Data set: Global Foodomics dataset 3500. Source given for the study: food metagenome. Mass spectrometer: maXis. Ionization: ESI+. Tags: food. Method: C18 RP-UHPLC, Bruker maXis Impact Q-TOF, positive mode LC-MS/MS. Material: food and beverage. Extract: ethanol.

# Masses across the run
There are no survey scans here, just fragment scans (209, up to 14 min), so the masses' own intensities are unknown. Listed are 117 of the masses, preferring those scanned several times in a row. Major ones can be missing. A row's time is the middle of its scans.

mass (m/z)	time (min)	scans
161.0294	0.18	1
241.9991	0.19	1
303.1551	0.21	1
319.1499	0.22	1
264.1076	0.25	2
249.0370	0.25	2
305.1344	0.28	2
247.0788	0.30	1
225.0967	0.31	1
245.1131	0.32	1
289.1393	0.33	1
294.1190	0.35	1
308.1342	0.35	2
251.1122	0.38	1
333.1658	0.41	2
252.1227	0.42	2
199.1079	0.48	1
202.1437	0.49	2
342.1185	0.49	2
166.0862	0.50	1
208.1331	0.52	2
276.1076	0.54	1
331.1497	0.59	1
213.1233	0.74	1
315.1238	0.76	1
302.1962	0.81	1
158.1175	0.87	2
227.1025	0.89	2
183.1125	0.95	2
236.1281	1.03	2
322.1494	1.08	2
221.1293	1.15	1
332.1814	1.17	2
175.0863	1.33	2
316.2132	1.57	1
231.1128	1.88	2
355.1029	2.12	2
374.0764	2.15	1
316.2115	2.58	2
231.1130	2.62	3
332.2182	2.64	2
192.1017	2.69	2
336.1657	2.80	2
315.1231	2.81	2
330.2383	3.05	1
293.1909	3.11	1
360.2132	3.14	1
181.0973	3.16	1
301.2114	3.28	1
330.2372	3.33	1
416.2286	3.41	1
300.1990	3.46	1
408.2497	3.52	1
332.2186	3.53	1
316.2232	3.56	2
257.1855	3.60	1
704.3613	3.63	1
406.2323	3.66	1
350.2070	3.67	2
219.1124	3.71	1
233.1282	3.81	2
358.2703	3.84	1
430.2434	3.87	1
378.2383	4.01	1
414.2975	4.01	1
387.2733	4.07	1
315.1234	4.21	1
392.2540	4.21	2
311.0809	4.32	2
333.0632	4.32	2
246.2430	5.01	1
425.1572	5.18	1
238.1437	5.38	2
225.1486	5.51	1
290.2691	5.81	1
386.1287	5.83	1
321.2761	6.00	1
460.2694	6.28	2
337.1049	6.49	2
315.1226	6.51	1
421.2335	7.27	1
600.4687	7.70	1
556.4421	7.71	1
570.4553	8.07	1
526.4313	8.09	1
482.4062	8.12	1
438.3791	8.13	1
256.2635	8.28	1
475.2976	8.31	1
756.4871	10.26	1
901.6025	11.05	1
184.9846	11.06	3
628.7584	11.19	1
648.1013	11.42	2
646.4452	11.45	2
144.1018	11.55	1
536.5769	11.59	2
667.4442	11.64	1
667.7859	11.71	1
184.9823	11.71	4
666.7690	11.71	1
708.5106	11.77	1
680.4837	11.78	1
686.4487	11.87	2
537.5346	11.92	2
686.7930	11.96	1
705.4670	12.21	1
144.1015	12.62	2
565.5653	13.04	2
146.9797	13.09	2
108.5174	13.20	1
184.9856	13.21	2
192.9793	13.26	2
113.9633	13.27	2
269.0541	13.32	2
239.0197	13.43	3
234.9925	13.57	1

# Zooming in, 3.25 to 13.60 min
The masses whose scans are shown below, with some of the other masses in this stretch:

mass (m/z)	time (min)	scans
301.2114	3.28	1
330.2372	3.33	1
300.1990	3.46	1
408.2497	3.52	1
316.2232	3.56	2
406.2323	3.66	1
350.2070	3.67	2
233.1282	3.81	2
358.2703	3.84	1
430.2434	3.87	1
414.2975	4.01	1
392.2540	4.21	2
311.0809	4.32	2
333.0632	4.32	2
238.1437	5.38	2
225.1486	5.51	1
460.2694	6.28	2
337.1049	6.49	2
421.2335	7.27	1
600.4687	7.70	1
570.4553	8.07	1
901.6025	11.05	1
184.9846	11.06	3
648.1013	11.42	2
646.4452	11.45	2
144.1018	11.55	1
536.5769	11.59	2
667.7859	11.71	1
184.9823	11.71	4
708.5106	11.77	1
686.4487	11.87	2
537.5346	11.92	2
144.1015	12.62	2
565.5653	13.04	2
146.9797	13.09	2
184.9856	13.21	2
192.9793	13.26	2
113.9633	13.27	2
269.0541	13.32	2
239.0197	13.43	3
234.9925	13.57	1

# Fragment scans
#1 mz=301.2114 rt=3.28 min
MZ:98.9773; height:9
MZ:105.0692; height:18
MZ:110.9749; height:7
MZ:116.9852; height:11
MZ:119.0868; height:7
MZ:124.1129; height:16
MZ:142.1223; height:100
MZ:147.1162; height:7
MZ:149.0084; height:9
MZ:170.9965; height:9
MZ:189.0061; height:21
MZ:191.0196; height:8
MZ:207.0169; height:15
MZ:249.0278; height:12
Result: By mass alone: 147.1162 C11H15+, 124.1129 C8H14N+, 105.0692 C8H9+. Tentative formulas, best first: C15H29N2O4+, score 0.08.

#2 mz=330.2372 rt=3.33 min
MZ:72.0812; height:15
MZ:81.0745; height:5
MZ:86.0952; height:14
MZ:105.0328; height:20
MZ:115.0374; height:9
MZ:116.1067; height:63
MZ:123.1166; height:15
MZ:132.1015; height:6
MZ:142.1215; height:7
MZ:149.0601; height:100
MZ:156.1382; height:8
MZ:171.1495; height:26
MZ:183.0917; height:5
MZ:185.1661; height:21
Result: Tentative composition C16H32N3O4+. This scan alone may not settle the call.
Peak formulas, by exact mass:
- 171.1495: C9H19N2O+
- 156.1382: C9H18NO+
- 149.0601: C9H9O2+
- 132.1015: C6H14NO2+
- 123.1166: C9H15+
- 116.1067: C6H14NO+
- 105.0328: C7H5O+
- 72.0812: C4H10N+
Candidates for C16H31N3O4 [M+H]+, with the chance of each:
- Val-Val-Ile, CCC(C)C(NC(=O)C(NC(=O)C(N)C(C)C)C(C)C)C(=O)O 0.10
- Val-Val-Leu, CC(C)CC(NC(=O)C(NC(=O)C(N)C(C)C)C(C)C)C(=O)O 0.06
- something else 0.84

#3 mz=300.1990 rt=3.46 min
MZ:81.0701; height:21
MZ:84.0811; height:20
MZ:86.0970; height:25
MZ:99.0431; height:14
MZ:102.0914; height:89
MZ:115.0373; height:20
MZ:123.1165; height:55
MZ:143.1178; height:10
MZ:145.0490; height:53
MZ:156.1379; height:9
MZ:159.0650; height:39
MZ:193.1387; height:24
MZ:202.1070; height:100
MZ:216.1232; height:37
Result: Likely magnesium adduct ion: MgC12H31NO4Na+.

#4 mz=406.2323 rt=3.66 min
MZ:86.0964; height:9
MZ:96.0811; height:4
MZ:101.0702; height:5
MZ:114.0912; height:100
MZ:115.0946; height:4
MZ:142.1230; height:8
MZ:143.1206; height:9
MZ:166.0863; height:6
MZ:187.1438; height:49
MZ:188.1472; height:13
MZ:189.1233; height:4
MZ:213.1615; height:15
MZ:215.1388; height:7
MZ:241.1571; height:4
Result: By mass alone: 142.1230 C8H16NO+, 86.0964 C5H12N+.

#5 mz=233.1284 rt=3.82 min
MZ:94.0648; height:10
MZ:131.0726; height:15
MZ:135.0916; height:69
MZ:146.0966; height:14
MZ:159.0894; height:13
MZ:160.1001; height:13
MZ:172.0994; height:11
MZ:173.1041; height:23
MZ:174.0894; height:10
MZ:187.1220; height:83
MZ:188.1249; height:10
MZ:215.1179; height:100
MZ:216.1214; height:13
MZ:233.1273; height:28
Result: C13H17N2O2+; most likely C13H16N2O2 as [M+H]+. No structure assigned.
Peak formulas, by exact mass:
- 233.1273: precursor
- 215.1179: C13H15N2O+ loss of H2O
- 187.1220: C12H15N2+ loss of CH2O2
- 172.0994: C11H12N2+•
- 160.1001: C10H12N2+•
- 146.0966: C10H12N+ loss of C3H5NO2
- 135.0916: C8H11N2+ loss of C5H6O2
- 131.0726: C9H9N+•
- 94.0648: C6H8N+
Candidates for C13H16N2O2 [M+H]+, with the chance of each:
- Cc1nc(C)c(Cc2ccc(CO)o2)nc1C (in silico) 0.12
- 1-(furan-2-yl)-2-(3,5,6-trimethylpyrazin-2-yl)ethanol, Cc1nc(C)c(CC(O)c2ccco2)nc1C 0.04
- something else 0.84

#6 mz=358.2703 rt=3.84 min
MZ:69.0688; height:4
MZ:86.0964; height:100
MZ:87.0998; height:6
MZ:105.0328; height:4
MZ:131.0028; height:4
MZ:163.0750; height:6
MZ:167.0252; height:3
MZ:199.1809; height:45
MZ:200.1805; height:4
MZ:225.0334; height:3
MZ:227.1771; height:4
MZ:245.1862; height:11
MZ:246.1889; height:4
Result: C18H36N3O4+; most likely C18H35N3O4 as [M+H]+. No structure assigned.
Peak formulas, by exact mass:
- 245.1862: C12H25N2O3+
- 199.1809: C11H23N2O+
- 163.0750: C10H11O2+
- 86.0964: C5H12N+
Candidates for C18H35N3O4 [M+H]+, with the chance of each:
- Leu-leu-leu, CC(C)CC(N)C(=O)NC(CC(C)C)C(=O)NC(CC(C)C)C(=O)O 0.15
- Ile-Ile-Ile, CCC(C)C(N)C(=O)NC(C(=O)NC(C(=O)O)C(C)CC)C(C)CC 0.04
- something else 0.81

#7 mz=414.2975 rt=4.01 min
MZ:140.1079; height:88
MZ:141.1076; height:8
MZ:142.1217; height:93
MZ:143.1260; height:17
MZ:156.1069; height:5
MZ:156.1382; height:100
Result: Tentative formulas, best first: C19H45NO6P+, score 0.58. If C19H45NO6P+: assigned product ions: 156.1382 C9H18NO+, 142.1217 C8H16NO+, 140.1079 C8H14NO+.

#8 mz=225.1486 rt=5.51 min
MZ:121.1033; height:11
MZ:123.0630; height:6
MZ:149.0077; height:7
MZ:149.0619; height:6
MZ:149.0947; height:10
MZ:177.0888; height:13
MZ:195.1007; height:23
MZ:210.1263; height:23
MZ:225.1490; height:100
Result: Tentative composition C13H21O3+. The call may need more than this one scan.

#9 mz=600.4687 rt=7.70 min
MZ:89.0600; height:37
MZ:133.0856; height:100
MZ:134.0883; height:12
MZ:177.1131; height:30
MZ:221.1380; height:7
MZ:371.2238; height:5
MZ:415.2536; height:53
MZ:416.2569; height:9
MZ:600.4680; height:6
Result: [M+NH4]+ of C30H62O10; probably Polidocanol, CCCCCCCCCCCCOCCOCCOCCOCCOCCOCCOCCOCCOCCO or a near isomer.
Peak formulas, by exact mass:
- 600.4680: precursor
- 415.2536: C18H39O10+
- 221.1380: C10H21O5+
- 177.1131: C8H17O4+
- 133.0856: C6H13O3+
- 89.0600: C4H9O2+

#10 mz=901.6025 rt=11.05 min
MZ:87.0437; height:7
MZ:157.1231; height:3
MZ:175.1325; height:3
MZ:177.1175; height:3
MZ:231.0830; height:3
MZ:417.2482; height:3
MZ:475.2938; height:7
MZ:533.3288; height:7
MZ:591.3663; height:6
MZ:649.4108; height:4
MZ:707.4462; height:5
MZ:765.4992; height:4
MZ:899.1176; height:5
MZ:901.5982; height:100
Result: By mass alone: 157.1231 C9H17O2+, 87.0437 C4H7O2+.

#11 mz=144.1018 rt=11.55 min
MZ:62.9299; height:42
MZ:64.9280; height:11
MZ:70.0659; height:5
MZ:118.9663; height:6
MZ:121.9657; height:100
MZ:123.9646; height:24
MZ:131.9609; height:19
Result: Reads as inorganic or metal-containing ion.

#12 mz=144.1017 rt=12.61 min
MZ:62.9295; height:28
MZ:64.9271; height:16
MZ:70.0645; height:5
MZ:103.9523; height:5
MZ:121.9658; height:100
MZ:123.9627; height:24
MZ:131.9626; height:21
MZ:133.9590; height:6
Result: Reads as inorganic or metal-containing ion.

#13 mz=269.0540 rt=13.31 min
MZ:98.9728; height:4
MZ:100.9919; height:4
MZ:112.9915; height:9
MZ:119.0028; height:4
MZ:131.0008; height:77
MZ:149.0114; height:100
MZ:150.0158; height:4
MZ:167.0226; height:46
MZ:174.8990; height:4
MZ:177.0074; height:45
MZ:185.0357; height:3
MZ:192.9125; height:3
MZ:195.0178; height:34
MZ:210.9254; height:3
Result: Reads as metal adduct ion.

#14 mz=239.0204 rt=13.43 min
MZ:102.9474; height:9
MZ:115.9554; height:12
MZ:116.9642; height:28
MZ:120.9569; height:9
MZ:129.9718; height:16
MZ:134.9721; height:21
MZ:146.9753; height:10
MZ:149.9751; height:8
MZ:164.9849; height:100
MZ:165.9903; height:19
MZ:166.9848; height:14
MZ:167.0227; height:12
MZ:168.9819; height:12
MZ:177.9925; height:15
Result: Reads as inorganic or metal-containing ion.

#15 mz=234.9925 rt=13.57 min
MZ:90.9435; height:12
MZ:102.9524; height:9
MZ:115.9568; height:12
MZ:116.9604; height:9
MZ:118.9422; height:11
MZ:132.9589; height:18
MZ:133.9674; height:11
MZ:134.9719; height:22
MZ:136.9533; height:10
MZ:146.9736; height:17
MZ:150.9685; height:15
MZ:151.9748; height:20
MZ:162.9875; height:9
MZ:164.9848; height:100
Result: Reads as inorganic or metal-containing ion.

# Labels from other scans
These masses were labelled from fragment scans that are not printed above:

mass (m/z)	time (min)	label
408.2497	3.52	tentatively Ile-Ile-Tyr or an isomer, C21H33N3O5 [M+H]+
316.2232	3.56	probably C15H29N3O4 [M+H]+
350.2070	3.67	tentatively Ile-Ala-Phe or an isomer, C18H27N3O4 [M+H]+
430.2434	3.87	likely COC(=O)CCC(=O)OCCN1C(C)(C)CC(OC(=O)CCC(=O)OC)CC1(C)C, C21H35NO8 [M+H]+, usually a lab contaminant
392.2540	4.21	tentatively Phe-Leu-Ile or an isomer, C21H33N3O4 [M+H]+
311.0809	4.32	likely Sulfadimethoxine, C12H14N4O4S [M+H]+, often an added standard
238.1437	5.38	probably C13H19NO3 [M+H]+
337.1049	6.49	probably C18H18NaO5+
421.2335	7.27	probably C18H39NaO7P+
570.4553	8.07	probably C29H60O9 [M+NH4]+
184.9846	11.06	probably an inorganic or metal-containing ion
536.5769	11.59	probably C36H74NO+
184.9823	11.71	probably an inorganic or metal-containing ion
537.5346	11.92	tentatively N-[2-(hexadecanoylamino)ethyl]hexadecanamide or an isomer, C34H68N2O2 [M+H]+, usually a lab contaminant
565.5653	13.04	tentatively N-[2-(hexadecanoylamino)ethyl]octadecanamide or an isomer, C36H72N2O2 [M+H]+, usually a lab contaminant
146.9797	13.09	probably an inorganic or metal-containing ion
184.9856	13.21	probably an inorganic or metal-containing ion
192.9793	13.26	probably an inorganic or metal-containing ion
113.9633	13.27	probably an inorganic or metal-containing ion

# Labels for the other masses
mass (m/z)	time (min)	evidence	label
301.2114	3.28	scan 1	unknown
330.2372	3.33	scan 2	tentatively C16H32N3O4+
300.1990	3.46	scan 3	probably a magnesium adduct ion
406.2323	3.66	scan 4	unknown
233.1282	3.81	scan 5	probably C13H16N2O2 [M+H]+
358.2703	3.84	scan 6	probably C18H35N3O4 [M+H]+
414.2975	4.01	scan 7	unknown
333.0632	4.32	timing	probably [M+Na]+ of the molecule that gives 311.0809 (likely Sulfadimethoxine), often an added standard
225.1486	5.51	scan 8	tentatively C13H21O3+
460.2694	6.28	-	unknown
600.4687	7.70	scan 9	likely Polidocanol or an isomer, C30H62O10 [M+NH4]+, usually a lab contaminant
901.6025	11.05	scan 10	unknown
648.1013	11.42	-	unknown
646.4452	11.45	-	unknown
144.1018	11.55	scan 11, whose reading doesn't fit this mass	unknown
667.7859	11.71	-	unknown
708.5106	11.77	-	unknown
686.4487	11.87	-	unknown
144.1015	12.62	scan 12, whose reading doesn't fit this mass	unknown
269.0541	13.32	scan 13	probably a metal adduct ion
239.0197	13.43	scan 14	probably an inorganic or metal-containing ion
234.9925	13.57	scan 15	probably an inorganic or metal-containing ion

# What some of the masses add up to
- At 4.32 min, 2 masses probably come from one molecule, likely Sulfadimethoxine (C12H14N4O4S), often an added standard: 311.0809 [M+H]+ and 333.0632 [M+Na]+.